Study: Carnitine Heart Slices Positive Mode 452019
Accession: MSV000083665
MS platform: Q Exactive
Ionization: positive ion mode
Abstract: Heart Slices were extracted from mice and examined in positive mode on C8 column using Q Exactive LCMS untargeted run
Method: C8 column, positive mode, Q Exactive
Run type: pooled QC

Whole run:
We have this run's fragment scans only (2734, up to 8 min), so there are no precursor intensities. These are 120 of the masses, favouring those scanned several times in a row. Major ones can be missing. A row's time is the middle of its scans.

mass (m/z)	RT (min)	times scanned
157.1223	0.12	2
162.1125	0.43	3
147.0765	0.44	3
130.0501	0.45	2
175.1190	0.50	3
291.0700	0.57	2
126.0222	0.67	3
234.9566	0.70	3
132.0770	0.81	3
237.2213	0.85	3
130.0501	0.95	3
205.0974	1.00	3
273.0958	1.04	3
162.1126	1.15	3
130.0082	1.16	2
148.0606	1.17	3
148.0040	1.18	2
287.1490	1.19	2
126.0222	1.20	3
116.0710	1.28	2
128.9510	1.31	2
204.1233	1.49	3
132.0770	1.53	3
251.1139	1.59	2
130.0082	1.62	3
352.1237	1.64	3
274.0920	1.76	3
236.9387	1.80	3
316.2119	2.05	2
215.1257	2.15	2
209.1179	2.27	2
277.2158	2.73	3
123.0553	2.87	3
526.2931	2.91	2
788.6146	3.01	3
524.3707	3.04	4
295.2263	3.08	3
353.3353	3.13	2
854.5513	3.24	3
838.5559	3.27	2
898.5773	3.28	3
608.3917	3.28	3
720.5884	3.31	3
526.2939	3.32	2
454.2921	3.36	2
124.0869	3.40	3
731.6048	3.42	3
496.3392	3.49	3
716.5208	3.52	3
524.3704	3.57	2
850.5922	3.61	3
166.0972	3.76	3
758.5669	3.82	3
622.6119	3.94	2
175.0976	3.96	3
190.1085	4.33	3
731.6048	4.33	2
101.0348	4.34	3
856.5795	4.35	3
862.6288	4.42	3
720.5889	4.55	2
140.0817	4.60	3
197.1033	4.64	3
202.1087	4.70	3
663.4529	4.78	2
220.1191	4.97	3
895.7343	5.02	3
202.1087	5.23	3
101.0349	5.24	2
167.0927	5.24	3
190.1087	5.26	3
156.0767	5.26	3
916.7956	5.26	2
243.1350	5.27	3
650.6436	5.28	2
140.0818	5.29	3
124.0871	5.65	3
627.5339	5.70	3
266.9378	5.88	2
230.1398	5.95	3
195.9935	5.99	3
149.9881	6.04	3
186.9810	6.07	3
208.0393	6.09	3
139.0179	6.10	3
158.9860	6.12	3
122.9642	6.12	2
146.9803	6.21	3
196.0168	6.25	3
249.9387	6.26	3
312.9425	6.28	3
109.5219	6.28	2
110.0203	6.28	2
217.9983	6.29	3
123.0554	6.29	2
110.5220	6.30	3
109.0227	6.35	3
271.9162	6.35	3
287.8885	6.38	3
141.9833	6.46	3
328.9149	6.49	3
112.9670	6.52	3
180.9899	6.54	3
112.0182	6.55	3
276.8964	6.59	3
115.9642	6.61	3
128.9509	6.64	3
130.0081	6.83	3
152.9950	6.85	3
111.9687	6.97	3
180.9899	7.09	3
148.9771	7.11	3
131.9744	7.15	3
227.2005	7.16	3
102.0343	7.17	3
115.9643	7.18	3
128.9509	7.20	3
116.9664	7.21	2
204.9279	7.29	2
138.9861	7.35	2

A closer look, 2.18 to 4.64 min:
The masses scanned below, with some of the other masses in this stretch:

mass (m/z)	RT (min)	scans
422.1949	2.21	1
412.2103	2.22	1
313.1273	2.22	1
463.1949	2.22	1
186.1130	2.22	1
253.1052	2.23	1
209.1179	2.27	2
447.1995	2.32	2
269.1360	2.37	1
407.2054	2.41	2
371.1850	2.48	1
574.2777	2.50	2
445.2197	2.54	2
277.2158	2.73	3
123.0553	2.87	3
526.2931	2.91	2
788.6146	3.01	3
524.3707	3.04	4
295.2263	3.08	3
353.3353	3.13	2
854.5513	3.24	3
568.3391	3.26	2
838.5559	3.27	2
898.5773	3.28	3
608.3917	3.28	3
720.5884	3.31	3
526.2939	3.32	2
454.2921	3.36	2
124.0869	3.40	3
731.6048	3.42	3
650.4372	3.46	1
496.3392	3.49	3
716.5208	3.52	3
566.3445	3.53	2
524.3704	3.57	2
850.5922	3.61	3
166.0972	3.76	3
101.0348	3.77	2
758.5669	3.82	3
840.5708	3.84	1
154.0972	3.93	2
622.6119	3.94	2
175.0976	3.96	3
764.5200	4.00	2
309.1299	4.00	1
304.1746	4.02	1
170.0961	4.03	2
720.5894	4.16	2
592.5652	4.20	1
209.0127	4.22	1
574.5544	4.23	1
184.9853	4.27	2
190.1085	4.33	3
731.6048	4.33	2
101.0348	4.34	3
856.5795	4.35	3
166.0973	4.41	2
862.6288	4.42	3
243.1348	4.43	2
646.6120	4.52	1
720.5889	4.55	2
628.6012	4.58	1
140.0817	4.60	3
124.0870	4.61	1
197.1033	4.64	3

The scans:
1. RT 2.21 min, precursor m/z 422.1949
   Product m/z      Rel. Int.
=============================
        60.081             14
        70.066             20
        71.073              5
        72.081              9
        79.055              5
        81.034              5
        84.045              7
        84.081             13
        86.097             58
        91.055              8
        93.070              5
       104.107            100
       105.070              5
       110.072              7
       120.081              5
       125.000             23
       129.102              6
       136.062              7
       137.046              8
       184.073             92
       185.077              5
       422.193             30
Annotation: By mass alone: 129.102 C6H13N2O+, 110.072 C5H8N3+, 104.107 C5H14NO+, 91.055 C7H7+, 86.097 C5H12N+, 84.081 C5H10N+, 84.045 C4H6NO+, 79.055 C6H7+, 72.081 C4H10N+, 70.066 C4H8N+, 60.081 C3H10N+. Often a marker: 104.107 (choline), 70.066 (proline immonium); isomers are possible. No formula scored well. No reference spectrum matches.

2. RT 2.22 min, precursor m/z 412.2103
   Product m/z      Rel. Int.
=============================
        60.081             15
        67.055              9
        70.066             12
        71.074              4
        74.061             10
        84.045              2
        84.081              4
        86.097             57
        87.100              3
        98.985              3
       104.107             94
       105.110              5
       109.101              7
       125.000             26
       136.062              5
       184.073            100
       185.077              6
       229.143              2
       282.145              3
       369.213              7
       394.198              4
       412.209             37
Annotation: Tentatively the lipid LPC 9:1;O (C17H34NO8P, [M+H]+). (p = 0.75).
Peak assignments: m/z 60.081 C3H10N+; m/z 67.055 C5H7+; m/z 70.066 C4H8N+; m/z 74.061 C3H8NO+; m/z 84.081 C5H10N+; m/z 86.097 C5H12N+; m/z 104.107 C5H14NO+; m/z 109.101 C8H13+; m/z 125.000 C2H6O4P+; m/z 136.062 C4H10NO4+; m/z 184.073 C5H15NO4P+; m/z 412.209 C17H35NO8P+ (precursor)

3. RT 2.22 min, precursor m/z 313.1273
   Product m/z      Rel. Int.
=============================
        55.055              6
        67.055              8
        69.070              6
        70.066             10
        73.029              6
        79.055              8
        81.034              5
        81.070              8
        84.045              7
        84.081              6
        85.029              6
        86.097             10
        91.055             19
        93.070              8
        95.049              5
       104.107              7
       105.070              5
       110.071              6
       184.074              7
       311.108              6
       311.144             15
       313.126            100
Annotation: By mass alone: 110.071 C5H8N3+, 105.070 C8H9+, 104.107 C5H14NO+, 95.049 C6H7O+, 93.070 C7H9+, 91.055 C7H7+, 86.097 C5H12N+, 85.029 C4H5O2+, 84.081 C5H10N+, 84.045 C4H6NO+, 81.070 C6H9+, 81.034 C5H5O+, 79.055 C6H7+, 73.029 C3H5O2+, 70.066 C4H8N+, 69.070 C5H9+, 67.055 C5H7+, 55.055 C4H7+. Often a marker: 110.071 (histidine immonium), 104.107 (choline), 91.055 (benzyl or tropylium); isomers are possible. No formula scored well. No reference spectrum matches.

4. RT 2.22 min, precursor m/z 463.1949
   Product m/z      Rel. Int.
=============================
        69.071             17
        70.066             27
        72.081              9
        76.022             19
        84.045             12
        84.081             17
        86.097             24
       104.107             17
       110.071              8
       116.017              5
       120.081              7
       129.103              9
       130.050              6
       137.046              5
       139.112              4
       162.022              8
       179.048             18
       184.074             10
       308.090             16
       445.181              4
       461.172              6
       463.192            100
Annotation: By mass alone: 130.050 C5H8NO3+, 129.103 C6H13N2O+, 120.081 C8H10N+, 110.071 C5H8N3+, 104.107 C5H14NO+, 86.097 C5H12N+, 84.081 C5H10N+, 84.045 C4H6NO+, 72.081 C4H10N+, 70.066 C4H8N+, 69.071 C5H9+. Often a marker: 120.081 (phenylalanine immonium), 110.071 (histidine immonium), 104.107 (choline); isomers are possible. No formula scored well. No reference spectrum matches.

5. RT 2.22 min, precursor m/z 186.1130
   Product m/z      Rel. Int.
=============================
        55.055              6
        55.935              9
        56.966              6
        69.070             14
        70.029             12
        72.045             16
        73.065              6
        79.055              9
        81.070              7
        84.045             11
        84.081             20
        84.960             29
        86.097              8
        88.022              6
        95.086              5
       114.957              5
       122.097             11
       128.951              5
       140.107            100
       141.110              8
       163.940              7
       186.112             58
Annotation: C9H16NO3+; most likely C9H15NO3 as [M+H]+. No structure assigned. (p = 0.87).
Peak assignments: m/z 55.055 C4H7+; m/z 69.070 C5H9+; m/z 70.029 C3H4NO+; m/z 72.045 C3H6NO+; m/z 73.065 C4H9O+; m/z 79.055 C6H7+; m/z 81.070 C6H9+; m/z 84.045 C4H6NO+; m/z 84.081 C5H10N+; m/z 86.097 C5H12N+; m/z 95.086 C7H11+; m/z 122.097 C8H12N+; m/z 140.107 C8H14NO+; m/z 186.112 C9H16NO3+ (precursor)

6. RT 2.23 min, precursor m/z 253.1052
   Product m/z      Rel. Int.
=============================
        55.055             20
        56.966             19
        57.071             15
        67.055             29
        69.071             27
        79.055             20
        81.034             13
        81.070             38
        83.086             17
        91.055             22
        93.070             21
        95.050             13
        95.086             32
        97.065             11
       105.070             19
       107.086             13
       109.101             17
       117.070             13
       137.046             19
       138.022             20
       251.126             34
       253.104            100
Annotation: By mass alone: 117.070 C9H9+, 109.101 C8H13+, 107.086 C8H11+, 97.065 C6H9O+, 95.086 C7H11+, 95.050 C6H7O+, 93.070 C7H9+, 91.055 C7H7+, 83.086 C6H11+, 81.070 C6H9+, 81.034 C5H5O+, 79.055 C6H7+, 69.071 C5H9+, 67.055 C5H7+, 57.071 C4H9+, 55.055 C4H7+. Often a marker: 91.055 (benzyl or tropylium); isomers are possible. No formula scored well. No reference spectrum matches.

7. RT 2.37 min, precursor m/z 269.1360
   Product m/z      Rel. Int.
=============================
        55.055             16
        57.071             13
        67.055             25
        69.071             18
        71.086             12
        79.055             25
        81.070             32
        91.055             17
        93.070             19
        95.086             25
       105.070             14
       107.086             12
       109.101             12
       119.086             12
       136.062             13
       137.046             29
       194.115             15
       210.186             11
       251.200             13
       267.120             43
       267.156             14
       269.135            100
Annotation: Tentative composition C12H22NaO5+. This ion alone may not settle the call. (p = 0.80).
Peak assignments: m/z 55.055 C4H7+; m/z 57.071 C4H9+; m/z 67.055 C5H7+; m/z 69.071 C5H9+; m/z 71.086 C5H11+; m/z 79.055 C6H7+; m/z 81.070 C6H9+; m/z 91.055 C7H7+; m/z 93.070 C7H9+; m/z 95.086 C7H11+; m/z 105.070 C8H9+; m/z 107.086 C8H11+; m/z 109.101 C8H13+; m/z 119.086 C9H11+; m/z 137.046 C4H9O5+; m/z 269.135 C12H22NaO5+ (precursor)

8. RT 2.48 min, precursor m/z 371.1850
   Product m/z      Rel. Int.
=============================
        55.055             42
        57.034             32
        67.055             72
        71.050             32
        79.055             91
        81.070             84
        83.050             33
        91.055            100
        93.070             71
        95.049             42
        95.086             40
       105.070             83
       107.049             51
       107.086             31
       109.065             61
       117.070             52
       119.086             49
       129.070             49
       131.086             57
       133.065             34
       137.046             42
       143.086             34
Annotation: The ion is C22H27O5+. This ion alone may not settle the call. (p = 0.95).
Peak assignments: m/z 55.055 C4H7+; m/z 57.034 C3H5O+; m/z 67.055 C5H7+; m/z 71.050 C4H7O+; m/z 79.055 C6H7+; m/z 81.070 C6H9+; m/z 83.050 C5H7O+; m/z 91.055 C7H7+; m/z 93.070 C7H9+; m/z 95.049 C6H7O+; m/z 95.086 C7H11+; m/z 105.070 C8H9+; m/z 107.049 C7H7O+; m/z 107.086 C8H11+; m/z 109.065 C7H9O+; m/z 117.070 C9H9+; m/z 119.086 C9H11+; m/z 129.070 C10H9+; m/z 131.086 C10H11+; m/z 133.065 C9H9O+; m/z 137.046 C4H9O5+; m/z 143.086 C11H11+

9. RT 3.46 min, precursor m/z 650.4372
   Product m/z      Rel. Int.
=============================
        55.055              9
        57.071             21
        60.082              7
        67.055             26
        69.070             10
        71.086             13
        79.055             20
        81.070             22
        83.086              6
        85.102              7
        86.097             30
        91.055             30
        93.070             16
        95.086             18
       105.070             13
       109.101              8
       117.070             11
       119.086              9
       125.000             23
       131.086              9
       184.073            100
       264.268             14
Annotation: The ion is C33H65NO9P+. (p = 0.92). Class: Glycerophospholipids.
Peak assignments: m/z 55.055 C4H7+; m/z 57.071 C4H9+; m/z 60.082 C3H10N+; m/z 67.055 C5H7+; m/z 69.070 C5H9+; m/z 71.086 C5H11+; m/z 79.055 C6H7+; m/z 81.070 C6H9+; m/z 83.086 C6H11+; m/z 85.102 C6H13+; m/z 86.097 C5H12N+; m/z 91.055 C7H7+; m/z 93.070 C7H9+; m/z 95.086 C7H11+; m/z 105.070 C8H9+; m/z 109.101 C8H13+; m/z 117.070 C9H9+; m/z 119.086 C9H11+; m/z 125.000 C2H6O4P+; m/z 131.086 C10H11+; m/z 184.073 C5H15NO4P+; m/z 264.268 C18H34N+

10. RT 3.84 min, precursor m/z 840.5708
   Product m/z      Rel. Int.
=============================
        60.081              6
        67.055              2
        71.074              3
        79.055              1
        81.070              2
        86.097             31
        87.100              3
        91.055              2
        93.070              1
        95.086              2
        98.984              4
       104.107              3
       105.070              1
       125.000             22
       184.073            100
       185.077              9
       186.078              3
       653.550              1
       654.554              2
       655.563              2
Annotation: Tentative composition C44H84NNaO10P+. This ion alone may not settle the call. (p = 0.66).
Peak assignments: m/z 60.081 C3H10N+; m/z 86.097 C5H12N+

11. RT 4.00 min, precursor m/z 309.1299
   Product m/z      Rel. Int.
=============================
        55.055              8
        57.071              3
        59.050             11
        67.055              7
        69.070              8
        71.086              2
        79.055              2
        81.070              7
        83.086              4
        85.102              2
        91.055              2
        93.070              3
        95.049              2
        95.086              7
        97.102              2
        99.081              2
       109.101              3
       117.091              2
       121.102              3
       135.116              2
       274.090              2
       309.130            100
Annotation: Tentative composition C14H22NaO6+. A better scan would help confirm this. (p = 0.70).
Peak assignments: m/z 55.055 C4H7+; m/z 57.071 C4H9+; m/z 59.050 C3H7O+; m/z 67.055 C5H7+; m/z 69.070 C5H9+; m/z 71.086 C5H11+; m/z 79.055 C6H7+; m/z 81.070 C6H9+; m/z 83.086 C6H11+; m/z 85.102 C6H13+; m/z 91.055 C7H7+; m/z 93.070 C7H9+; m/z 95.049 C6H7O+; m/z 95.086 C7H11+; m/z 97.102 C7H13+; m/z 99.081 C6H11O+; m/z 109.101 C8H13+; m/z 117.091 C6H13O2+; m/z 121.102 C9H13+; m/z 309.130 C14H22NaO6+ (precursor)

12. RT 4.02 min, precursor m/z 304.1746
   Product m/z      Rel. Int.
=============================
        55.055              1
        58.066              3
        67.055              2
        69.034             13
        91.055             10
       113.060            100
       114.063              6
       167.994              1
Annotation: [M+NH4]+ of C14H22O6, probably C=C(C)C(=O)OCCOCCOCCOC(=O)C(=C)C. (p = 0.75). Class: Carboxylic acids and derivatives.
Structure candidates for C14H22O6 [M+NH4]+, most likely first: C=C(C)C(=O)OCCOCCOCCOC(=O)C(=C)C (0.75); not listed (0.25)
Peak assignments: m/z 69.034 C4H5O+ from *C(=O)C(=C)C; m/z 91.055 C7H7+; m/z 113.060 C6H9O2+ from *CCOC(=O)C(=C)C

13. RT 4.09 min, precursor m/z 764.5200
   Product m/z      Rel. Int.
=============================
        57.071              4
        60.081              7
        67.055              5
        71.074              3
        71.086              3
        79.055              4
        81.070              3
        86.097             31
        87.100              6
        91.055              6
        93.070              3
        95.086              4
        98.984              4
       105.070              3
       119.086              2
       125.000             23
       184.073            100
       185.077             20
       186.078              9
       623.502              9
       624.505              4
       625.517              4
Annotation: Tentative composition C43H75NO8P+. (p = 0.76). Class: Glycerophospholipids.
Peak assignments: m/z 57.071 C4H9+; m/z 60.081 C3H10N+; m/z 67.055 C5H7+; m/z 86.097 C5H12N+; m/z 91.055 C7H7+; m/z 125.000 C2H6O4P+; m/z 184.073 C5H15NO4P+

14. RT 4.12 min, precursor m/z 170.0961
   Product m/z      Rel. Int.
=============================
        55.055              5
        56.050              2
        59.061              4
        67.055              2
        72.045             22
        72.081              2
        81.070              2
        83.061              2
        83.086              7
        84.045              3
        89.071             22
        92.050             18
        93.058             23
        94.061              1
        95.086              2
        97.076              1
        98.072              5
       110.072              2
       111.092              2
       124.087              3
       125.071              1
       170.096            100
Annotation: The ion is C12H12N+.

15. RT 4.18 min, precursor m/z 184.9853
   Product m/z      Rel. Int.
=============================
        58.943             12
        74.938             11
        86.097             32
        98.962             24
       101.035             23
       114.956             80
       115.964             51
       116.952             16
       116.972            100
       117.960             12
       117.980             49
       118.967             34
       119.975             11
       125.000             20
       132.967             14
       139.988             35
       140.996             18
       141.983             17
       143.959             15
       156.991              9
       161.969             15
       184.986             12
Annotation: Reads as inorganic or metal-containing ion. (p = 0.80)

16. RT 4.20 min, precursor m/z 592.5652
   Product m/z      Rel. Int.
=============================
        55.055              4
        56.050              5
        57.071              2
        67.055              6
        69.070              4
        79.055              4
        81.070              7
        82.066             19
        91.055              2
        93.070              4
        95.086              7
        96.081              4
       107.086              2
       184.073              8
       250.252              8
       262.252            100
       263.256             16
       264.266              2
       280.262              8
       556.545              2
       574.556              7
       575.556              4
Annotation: The ion is C38H74NO3+.

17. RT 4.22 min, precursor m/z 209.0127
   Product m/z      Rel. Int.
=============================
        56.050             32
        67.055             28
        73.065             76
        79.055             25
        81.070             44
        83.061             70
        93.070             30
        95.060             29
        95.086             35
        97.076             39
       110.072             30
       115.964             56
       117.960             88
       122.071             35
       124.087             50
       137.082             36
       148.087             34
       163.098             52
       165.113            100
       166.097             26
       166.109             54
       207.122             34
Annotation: By mass alone: 73.065 C4H9O+, 67.055 C5H7+. No formula scored well. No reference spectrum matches.

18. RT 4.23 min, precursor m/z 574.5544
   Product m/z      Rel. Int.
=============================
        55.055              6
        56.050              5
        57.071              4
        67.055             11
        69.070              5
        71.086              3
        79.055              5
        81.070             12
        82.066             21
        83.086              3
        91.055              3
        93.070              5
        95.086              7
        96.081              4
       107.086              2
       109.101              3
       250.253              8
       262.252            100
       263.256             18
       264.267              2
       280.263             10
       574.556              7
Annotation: Probably Cer 38:2;O2, C38H73NO3, as [M+H-H2O]+. (p = 0.73).
Peak assignments: m/z 55.055 C4H7+; m/z 56.050 C3H6N+; m/z 57.071 C4H9+; m/z 67.055 C5H7+; m/z 69.070 C5H9+; m/z 79.055 C6H7+; m/z 81.070 C6H9+; m/z 82.066 C5H8N+; m/z 93.070 C7H9+; m/z 95.086 C7H11+; m/z 96.081 C6H10N+; m/z 250.253 C17H32N+; m/z 262.252 C18H32N+; m/z 574.556 C38H72NO2+ (precursor)

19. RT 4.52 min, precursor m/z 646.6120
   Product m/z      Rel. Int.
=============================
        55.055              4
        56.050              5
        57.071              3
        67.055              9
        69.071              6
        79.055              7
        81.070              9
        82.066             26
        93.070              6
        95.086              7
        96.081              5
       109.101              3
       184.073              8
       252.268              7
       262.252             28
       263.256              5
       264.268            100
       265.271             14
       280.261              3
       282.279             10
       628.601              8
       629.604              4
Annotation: The fragments point to ceramide: Cer 18:1;O2/24:2, C42H79NO3, [M+H]+.
Peak assignments: m/z 55.055 C4H7+; m/z 56.050 C3H6N+; m/z 67.055 C5H7+; m/z 69.071 C5H9+; m/z 79.055 C6H7+; m/z 81.070 C6H9+; m/z 82.066 C5H8N+; m/z 93.070 C7H9+; m/z 95.086 C7H11+; m/z 96.081 C6H10N+; m/z 252.268 C17H34N+; m/z 262.252 C18H32N+; m/z 264.268 C18H34N+; m/z 282.279 C18H36NO+

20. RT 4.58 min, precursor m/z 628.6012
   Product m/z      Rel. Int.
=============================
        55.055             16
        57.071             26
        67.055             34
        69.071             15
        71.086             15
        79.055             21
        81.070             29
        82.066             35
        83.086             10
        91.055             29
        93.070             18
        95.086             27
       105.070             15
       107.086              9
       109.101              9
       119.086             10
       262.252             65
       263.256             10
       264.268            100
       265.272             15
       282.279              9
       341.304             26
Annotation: Comes out with scan 19, and together they fit one molecule, C42H79NO3, as [M+H]+ there and [M+H-H2O]+ here. Fragments are those of a ceramide. Mass fits Cer 42:3;O2, C42H79NO3, as [M+H-H2O]+. Sum composition; the individual chains are not resolved.
Peak assignments: m/z 55.055 C4H7+; m/z 57.071 C4H9+; m/z 67.055 C5H7+; m/z 69.071 C5H9+; m/z 71.086 C5H11+; m/z 79.055 C6H7+; m/z 81.070 C6H9+; m/z 82.066 C5H8N+; m/z 83.086 C6H11+; m/z 91.055 C7H7+; m/z 93.070 C7H9+; m/z 95.086 C7H11+; m/z 105.070 C8H9+; m/z 107.086 C8H11+; m/z 109.101 C8H13+; m/z 119.086 C9H11+; m/z 262.252 C18H32N+; m/z 264.268 C18H34N+; m/z 282.279 C18H36NO+

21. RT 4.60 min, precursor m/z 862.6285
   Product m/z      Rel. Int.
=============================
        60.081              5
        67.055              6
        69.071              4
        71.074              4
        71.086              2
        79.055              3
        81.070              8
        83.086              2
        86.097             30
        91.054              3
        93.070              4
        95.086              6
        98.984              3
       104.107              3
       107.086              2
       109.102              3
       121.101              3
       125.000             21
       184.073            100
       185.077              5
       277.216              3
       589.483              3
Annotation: [M+H]+ of PC 42:6, C50H88NO8P (rule-based lipid annotation).
Peak assignments: m/z 60.081 C3H10N+; m/z 67.055 C5H7+; m/z 81.070 C6H9+; m/z 86.097 C5H12N+; m/z 93.070 C7H9+; m/z 95.086 C7H11+; m/z 125.000 C2H6O4P+; m/z 184.073 C5H15NO4P+

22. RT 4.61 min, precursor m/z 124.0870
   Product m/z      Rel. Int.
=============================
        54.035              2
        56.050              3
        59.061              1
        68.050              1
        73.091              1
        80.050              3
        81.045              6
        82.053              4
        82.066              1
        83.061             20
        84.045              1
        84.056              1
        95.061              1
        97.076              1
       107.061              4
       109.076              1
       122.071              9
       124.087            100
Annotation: The ion is C6H10N3+. (p = 1.00).
Peak assignments: m/z 54.035 C3H4N+; m/z 56.050 C3H6N+; m/z 59.061 C2H7N2+; m/z 68.050 C4H6N+; m/z 80.050 C5H6N+; m/z 81.045 C4H5N2+; m/z 82.066 C5H8N+; m/z 83.061 C4H7N2+; m/z 84.056 C3H6N3+; m/z 95.061 C5H7N2+; m/z 97.076 C5H9N2+; m/z 107.061 C6H7N2+; m/z 124.087 C6H10N3+ (precursor)

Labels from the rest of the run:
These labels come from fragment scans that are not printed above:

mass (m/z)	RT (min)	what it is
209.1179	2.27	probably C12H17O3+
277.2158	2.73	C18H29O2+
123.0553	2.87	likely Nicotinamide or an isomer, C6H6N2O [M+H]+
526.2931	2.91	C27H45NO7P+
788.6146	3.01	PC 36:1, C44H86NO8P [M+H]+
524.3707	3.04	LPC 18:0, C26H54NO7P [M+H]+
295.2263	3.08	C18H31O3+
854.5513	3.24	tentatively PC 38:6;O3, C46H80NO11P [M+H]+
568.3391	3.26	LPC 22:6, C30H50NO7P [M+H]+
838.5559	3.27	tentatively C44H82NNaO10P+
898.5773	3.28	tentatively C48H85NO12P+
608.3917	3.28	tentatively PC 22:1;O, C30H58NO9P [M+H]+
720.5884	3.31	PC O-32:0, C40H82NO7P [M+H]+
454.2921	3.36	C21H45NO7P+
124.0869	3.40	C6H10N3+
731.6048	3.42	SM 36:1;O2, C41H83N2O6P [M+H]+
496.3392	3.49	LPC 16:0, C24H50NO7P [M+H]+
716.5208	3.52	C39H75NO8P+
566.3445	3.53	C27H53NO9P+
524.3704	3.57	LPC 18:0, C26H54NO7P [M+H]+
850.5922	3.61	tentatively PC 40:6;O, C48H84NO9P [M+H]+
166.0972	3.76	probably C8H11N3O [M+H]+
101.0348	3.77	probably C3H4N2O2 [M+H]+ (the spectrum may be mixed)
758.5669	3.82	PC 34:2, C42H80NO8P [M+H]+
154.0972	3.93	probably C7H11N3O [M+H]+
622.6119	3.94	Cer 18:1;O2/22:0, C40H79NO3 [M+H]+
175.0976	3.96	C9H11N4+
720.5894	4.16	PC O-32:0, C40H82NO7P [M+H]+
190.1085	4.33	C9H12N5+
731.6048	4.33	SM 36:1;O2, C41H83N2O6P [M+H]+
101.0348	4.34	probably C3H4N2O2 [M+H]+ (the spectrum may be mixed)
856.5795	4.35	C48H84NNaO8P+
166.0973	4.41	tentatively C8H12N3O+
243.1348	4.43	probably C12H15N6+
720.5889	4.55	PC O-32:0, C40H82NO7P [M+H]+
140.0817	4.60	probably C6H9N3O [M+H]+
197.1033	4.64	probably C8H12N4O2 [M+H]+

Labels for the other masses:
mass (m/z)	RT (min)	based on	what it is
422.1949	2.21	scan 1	unknown
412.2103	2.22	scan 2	tentatively LPC 9:1;O, C17H34NO8P [M+H]+
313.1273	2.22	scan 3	unknown
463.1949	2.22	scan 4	unknown
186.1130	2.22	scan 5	probably C9H15NO3 [M+H]+
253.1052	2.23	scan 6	unknown
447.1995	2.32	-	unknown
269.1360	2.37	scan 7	tentatively C12H22NaO5+
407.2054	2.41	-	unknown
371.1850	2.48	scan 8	probably C22H27O5+
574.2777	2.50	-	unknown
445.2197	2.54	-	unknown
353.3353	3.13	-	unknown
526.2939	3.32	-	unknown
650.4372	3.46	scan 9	C33H65NO9P+
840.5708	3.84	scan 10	tentatively C44H84NNaO10P+
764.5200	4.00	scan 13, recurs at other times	tentatively C43H75NO8P+ (perhaps background, or a peak's tail)
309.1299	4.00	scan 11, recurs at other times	tentatively C14H22NaO6+ (perhaps background, or a peak's tail)
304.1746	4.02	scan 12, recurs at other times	likely C=C(C)C(=O)OCCOCCOCCOC(=O)C(=C)C, C14H22O6 [M+NH4]+, usually a lab contaminant (perhaps background, or a peak's tail)
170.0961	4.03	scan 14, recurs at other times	probably C12H12N+ (perhaps background, or a peak's tail)
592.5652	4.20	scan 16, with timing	probably [M+H]+ of the molecule that gives 574.5544 (likely Cer 38:2;O2)
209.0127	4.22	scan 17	unknown
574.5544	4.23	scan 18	likely Cer 38:2;O2, C38H73NO3 [M+H-H2O]+
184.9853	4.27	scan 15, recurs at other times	probably an inorganic or metal-containing ion (perhaps background, or a peak's tail)
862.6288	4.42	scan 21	PC 42:6, C50H88NO8P [M+H]+
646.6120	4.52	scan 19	Cer 18:1;O2/24:2, C42H79NO3 [M+H]+
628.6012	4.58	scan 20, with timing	probably [M+H-H2O]+ of the molecule that gives 646.6120 (Cer 18:1;O2/24:2)
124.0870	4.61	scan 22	C6H10N3+

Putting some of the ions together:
- At 4.23 min, 2 masses probably come from one molecule, likely Cer 38:2;O2 (C38H73NO3): 574.5544 [M+H-H2O]+ and 592.5652 [M+H]+.
- At 4.52 min, 2 masses probably come from one molecule, Cer 18:1;O2/24:2 (C42H79NO3): 646.6120 [M+H]+ and 628.6012 [M+H-H2O]+.